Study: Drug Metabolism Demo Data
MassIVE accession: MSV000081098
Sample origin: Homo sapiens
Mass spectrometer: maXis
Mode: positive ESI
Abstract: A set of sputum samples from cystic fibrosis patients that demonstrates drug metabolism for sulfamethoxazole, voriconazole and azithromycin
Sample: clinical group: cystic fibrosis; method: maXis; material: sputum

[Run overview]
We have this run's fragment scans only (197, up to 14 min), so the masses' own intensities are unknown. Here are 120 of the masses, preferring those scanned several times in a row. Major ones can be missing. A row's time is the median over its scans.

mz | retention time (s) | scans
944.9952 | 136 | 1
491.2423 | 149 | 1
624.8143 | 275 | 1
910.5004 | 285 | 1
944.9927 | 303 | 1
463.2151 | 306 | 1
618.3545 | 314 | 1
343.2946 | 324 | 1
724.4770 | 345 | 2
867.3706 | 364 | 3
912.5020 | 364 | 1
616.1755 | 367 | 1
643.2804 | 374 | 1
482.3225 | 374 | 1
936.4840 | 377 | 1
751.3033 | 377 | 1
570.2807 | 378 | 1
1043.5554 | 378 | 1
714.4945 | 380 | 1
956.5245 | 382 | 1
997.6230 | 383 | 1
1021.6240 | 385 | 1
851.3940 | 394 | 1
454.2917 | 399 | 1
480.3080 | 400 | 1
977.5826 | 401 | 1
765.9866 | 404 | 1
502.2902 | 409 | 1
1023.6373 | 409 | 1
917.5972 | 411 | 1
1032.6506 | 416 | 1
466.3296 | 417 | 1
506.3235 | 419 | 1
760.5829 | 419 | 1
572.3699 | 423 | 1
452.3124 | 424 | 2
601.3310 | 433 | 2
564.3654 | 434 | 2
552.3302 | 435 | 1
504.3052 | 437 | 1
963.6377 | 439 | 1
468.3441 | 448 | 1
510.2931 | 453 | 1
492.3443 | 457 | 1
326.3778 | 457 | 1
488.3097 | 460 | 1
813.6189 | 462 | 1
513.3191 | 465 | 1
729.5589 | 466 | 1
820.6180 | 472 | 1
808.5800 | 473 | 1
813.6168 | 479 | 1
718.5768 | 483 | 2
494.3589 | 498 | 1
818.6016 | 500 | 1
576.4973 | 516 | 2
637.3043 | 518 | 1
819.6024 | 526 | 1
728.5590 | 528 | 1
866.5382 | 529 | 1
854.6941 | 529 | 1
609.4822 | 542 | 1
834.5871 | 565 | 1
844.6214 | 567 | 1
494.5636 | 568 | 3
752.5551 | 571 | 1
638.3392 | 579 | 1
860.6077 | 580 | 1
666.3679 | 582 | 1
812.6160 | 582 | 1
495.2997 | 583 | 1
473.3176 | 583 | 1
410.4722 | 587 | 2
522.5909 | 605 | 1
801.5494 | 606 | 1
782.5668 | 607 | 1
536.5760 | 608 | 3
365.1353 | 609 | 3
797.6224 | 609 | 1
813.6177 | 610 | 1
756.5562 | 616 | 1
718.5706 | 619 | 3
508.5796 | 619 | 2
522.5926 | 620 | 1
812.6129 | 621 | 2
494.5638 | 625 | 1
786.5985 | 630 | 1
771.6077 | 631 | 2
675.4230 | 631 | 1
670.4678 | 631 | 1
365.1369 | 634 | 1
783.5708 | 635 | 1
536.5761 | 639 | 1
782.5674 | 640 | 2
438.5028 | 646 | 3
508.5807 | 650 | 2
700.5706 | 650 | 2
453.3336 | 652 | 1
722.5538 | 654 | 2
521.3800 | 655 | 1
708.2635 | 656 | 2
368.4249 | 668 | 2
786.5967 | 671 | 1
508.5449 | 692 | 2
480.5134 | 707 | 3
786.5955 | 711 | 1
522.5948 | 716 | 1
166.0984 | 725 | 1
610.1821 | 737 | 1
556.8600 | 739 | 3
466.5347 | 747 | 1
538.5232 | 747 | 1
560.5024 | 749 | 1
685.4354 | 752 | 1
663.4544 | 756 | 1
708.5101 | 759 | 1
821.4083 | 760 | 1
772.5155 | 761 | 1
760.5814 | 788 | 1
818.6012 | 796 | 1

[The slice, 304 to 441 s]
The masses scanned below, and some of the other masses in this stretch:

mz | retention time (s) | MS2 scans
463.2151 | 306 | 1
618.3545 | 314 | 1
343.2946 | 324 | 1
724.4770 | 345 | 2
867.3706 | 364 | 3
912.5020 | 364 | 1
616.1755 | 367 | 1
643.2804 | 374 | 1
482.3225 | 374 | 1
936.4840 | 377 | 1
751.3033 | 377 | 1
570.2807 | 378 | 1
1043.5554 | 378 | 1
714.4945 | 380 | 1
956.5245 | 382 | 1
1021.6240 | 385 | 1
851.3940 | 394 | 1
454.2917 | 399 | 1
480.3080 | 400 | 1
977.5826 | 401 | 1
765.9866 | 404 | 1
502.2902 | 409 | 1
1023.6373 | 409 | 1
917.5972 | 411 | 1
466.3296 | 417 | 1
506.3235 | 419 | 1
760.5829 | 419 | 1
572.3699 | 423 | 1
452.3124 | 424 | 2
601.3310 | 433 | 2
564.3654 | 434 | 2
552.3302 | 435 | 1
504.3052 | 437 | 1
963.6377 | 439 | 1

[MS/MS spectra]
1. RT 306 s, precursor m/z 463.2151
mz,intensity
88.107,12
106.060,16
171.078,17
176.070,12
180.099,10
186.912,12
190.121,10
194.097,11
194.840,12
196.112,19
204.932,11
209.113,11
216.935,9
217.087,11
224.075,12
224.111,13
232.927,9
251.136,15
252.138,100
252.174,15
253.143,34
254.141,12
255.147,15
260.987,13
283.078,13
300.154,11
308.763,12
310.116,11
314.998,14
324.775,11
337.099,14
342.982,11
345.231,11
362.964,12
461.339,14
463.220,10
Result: [M+H]+ of C28H31ClN2O2; best candidate, uncertain: desmethyl loperamide, CNC(=O)C(CCN1CCC(O)(c2ccc(Cl)cc2)CC1)(c1ccccc1)c1ccccc1. Much of the strong signal is not assigned to this ion.

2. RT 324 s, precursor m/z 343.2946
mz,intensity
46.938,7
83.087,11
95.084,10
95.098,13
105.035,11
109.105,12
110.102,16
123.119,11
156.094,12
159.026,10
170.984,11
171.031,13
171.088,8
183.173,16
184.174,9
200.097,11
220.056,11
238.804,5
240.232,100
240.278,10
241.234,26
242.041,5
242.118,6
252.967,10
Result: The ion is C19H39N2O3+.

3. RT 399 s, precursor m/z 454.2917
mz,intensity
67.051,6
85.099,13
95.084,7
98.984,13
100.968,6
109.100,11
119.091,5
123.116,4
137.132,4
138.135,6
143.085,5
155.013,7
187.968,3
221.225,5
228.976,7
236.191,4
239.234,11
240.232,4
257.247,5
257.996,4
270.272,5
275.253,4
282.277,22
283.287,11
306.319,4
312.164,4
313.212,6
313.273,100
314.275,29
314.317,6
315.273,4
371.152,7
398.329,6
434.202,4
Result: Probably LPE 16:0, C21H44NO7P, as [M+H]+.

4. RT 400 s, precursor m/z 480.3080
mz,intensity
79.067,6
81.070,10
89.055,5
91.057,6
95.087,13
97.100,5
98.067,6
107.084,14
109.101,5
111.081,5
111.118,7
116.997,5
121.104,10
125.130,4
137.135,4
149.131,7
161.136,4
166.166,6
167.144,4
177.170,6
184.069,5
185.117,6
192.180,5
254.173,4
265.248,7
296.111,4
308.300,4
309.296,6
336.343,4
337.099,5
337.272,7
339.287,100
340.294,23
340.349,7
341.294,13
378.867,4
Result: The ion is C23H47NO7P+.

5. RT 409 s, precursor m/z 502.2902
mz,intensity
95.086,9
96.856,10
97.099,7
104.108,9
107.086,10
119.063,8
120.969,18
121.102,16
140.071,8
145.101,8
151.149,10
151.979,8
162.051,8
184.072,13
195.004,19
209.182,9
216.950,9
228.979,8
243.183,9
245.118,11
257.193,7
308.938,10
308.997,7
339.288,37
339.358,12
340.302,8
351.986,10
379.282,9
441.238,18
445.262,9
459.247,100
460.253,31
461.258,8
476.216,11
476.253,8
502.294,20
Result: The ion is C23H46NNaO7P+.

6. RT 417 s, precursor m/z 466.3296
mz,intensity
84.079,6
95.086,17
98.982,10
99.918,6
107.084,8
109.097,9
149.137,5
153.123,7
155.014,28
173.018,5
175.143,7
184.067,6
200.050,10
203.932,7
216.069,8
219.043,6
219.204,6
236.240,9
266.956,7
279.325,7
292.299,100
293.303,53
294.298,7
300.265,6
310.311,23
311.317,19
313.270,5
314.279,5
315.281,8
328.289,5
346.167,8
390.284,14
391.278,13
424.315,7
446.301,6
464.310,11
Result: Probably LPE O-18:1, C23H48NO6P, as [M+H]+.
Annotated peaks:
  95.086 C7H11+
  219.043 C8H12O5P+
  292.299 C20H38N+
  310.311 C20H40NO+

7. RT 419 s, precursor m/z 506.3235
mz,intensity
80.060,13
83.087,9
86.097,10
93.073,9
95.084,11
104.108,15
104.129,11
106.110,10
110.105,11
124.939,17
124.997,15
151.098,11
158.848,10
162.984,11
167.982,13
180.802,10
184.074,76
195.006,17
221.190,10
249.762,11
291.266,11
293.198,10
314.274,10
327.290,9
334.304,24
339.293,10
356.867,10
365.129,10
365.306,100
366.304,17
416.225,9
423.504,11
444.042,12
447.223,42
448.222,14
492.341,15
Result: Tentative composition C25H49NO7P+.

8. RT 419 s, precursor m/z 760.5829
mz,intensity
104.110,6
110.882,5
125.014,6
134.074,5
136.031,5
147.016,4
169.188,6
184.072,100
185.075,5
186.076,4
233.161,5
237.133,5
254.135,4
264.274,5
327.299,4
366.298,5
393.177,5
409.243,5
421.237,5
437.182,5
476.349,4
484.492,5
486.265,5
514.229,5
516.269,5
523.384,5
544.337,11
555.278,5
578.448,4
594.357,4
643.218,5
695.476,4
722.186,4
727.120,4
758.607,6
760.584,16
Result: The ion is C42H83NO8P+.
Annotated peaks:
  476.349 C25H51NO5P+
  760.584 precursor

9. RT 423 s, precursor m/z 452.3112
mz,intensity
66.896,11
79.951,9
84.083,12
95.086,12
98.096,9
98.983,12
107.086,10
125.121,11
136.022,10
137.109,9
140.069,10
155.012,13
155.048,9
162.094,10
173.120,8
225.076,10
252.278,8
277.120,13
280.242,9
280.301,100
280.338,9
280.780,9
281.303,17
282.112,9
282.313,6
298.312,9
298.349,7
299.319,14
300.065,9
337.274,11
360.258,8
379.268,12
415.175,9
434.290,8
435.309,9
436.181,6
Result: Tentative composition C22H47NO6P+. This scan alone may not settle the call.

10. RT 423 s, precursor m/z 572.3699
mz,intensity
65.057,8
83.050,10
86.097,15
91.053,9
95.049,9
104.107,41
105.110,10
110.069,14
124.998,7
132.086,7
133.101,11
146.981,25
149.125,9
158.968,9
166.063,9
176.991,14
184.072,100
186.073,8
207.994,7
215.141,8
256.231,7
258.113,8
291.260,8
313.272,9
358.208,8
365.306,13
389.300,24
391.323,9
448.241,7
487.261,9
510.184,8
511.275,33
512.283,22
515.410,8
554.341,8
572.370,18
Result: Tentatively the lipid LPC 22:4 (C30H54NO7P, [M+H]+).
Annotated peaks:
  83.050 C5H7O+
  86.097 C5H12N+
  95.049 C6H7O+
  104.107 C5H14NO+
  133.101 C10H13+
  158.968 CH4O7P+
  166.063 C5H13NO3P+
  365.306 C23H41O3+
  572.370 precursor

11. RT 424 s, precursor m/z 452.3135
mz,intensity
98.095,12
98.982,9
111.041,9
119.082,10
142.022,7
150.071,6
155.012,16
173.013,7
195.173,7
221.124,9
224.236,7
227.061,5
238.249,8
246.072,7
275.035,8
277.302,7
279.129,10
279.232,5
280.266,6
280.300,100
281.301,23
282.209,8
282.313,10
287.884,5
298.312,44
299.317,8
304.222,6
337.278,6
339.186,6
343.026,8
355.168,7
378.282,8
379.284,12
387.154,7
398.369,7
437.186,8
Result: Probably LPE O-17:1, C22H46NO6P, as [M+H]+.
Annotated peaks:
  280.300 C19H38N+

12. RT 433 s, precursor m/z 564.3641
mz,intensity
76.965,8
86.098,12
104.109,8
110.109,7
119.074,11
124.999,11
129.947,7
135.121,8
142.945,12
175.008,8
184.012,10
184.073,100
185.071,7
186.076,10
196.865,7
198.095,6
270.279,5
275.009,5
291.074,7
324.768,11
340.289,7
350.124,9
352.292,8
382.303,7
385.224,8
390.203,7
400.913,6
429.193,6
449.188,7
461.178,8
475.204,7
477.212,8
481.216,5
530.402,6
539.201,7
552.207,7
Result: Ion C28H55NO8P+, likely [M+H]+ of C28H54NO8P; structure open. Class: Glycerophospholipids.
Annotated peaks:
  270.279 C17H36NO+

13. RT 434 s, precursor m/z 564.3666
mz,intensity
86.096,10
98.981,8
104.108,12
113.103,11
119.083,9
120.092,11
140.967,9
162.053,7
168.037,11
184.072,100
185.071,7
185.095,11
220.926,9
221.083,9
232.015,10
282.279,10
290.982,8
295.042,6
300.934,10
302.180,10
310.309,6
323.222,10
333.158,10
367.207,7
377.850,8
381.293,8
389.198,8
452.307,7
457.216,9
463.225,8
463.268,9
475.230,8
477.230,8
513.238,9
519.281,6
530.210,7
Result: Tentative composition C28H55NO8P+.
Annotated peaks:
  86.096 C5H12N+
  185.095 C13H13O+
  282.279 C18H36NO+
  323.222 C19H31O4+

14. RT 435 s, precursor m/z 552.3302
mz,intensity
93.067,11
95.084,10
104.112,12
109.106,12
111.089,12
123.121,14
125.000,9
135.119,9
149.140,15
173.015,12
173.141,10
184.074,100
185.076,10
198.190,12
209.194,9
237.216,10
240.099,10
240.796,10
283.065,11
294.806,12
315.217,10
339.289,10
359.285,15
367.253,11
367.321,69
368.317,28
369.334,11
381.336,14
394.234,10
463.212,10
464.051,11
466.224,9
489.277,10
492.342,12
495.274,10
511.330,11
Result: Tentative composition C26H51NO9P+.
Annotated peaks:
  125.000 C2H6O4P+
  240.099 C8H19NO5P+
  315.217 C17H31O5+
  339.289 C21H39O3+
  367.321 C23H43O3+
  381.336 C24H45O3+
  394.234 C18H37NO6P+
Structure candidates for C26H50NO9P [M+H]+, most likely first:
  32% CCCCCCCCC=CCCCCCCCC(=O)OCC(COCC)OP(=O)(O)OCC(N)C(=O)O
  68% other

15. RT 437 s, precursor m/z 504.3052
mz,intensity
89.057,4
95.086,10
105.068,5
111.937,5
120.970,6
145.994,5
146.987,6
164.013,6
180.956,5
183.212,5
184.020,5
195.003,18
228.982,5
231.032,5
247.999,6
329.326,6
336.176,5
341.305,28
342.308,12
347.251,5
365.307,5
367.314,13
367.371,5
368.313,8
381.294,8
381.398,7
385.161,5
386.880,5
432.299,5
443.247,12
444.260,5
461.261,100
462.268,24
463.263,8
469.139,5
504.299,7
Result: Tentatively the lipid LPE 18:0 (C23H48NO7P, [M+Na]+).

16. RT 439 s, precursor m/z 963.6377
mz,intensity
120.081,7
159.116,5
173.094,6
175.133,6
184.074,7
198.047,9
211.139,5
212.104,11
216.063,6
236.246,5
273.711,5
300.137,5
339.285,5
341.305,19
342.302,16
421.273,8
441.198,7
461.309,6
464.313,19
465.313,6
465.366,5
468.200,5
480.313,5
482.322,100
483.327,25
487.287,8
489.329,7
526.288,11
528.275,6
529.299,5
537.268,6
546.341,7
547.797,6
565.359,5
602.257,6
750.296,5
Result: Elutes with scan 15, and together they fit one molecule, C23H48NO7P, as [M+Na]+ there and [2M+H]+ here. Tentatively the lipid LPE 18:0 (C23H48NO7P, [2M+H]+). Another ion of the same compound would help confirm this.
Annotated peaks:
  120.081 C8H10N+
  159.116 C12H15+
  175.133 C9H19O3+
  212.104 C7H19NO4P+
  216.063 C5H15NO6P+
  341.305 C21H41O3+
  342.302 C23H38N2+•
  464.313 C23H47NO6P+
  546.341 C24H53NO10P+
  565.359 C28H53O11+

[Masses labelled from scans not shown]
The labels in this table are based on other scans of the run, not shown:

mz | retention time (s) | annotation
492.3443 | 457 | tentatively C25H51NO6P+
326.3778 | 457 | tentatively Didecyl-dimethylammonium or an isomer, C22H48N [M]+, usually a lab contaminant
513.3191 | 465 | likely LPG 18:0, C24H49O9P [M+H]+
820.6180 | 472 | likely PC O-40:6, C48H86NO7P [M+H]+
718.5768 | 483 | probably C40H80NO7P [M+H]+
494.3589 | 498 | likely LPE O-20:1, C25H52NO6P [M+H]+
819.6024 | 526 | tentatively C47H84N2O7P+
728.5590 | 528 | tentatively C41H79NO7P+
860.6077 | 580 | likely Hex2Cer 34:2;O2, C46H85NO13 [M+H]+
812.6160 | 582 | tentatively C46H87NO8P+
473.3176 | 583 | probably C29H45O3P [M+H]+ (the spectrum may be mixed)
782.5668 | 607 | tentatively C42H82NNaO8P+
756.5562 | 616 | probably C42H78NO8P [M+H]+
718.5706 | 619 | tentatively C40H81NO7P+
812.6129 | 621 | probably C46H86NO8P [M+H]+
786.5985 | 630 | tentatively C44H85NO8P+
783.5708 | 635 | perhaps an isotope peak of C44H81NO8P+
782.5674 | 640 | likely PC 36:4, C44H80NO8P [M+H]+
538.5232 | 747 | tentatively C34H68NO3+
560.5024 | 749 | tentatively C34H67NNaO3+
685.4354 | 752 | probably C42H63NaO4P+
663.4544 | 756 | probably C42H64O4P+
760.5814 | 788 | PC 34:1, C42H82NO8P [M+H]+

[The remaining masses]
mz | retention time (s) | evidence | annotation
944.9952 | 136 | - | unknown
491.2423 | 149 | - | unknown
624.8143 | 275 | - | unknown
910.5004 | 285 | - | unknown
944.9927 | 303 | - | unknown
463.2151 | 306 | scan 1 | tentatively desmethyl loperamide, C28H31ClN2O2 [M+H]+ (the spectrum may be mixed)
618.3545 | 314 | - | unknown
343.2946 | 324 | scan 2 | probably C19H39N2O3+
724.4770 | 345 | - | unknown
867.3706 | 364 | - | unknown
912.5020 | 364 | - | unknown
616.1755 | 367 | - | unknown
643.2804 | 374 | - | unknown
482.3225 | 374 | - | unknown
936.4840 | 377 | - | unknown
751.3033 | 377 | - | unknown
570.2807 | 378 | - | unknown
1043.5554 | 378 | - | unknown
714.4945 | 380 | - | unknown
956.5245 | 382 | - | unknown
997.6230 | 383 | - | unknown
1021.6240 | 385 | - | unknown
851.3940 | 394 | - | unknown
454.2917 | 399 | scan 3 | likely LPE 16:0, C21H44NO7P [M+H]+
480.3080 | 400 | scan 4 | probably C23H47NO7P+
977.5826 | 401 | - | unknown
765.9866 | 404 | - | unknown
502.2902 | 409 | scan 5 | probably C23H46NNaO7P+
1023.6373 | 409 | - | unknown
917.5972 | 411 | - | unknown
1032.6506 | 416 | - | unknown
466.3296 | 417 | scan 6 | likely LPE O-18:1, C23H48NO6P [M+H]+
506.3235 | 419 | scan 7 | tentatively C25H49NO7P+
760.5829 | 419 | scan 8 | C42H83NO8P+
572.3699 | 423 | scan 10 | tentatively LPC 22:4, C30H54NO7P [M+H]+
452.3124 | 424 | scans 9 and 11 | likely LPE O-17:1, C22H46NO6P [M+H]+
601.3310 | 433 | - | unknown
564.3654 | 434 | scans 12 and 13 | probably C28H54NO8P [M+H]+
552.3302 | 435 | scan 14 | tentatively C26H51NO9P+
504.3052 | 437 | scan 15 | tentatively LPE 18:0, C23H48NO7P [M+Na]+
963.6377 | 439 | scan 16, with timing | probably [2M+H]+ of the molecule that gives 504.3052 (tentatively LPE 18:0)
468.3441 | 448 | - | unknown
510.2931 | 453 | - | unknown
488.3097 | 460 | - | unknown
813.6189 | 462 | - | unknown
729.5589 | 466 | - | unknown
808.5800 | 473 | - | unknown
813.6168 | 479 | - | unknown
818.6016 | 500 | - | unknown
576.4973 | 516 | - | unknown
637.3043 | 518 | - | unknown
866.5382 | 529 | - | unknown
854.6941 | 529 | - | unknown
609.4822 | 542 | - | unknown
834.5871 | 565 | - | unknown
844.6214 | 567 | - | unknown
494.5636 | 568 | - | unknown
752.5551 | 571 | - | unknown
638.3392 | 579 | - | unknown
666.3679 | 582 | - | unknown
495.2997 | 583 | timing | probably [M+Na]+ of the molecule that gives 473.3176 (C29H45O3P)
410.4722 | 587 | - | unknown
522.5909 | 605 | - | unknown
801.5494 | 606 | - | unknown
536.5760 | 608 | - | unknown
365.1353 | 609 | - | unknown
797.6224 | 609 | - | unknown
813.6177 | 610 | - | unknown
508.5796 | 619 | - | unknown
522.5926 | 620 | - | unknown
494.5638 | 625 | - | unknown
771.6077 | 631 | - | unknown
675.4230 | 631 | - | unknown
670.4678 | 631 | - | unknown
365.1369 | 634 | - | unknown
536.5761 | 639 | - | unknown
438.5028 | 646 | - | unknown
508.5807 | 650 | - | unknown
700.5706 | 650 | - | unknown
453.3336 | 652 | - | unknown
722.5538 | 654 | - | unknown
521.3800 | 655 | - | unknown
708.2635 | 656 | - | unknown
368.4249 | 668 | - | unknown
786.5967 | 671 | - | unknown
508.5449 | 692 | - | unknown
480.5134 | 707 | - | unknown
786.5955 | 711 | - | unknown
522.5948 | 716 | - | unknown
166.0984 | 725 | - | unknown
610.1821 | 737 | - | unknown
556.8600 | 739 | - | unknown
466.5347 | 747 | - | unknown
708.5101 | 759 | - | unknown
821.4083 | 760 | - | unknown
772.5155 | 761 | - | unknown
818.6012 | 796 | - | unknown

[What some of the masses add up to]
- At 437 s, 2 masses probably come from one molecule, tentatively LPE 18:0 (C23H48NO7P): 504.3052 [M+Na]+ and 963.6377 [2M+H]+.
- At 583 s, 2 masses probably come from one molecule, C29H45O3P: 473.3176 [M+H]+ and 495.2997 [M+Na]+.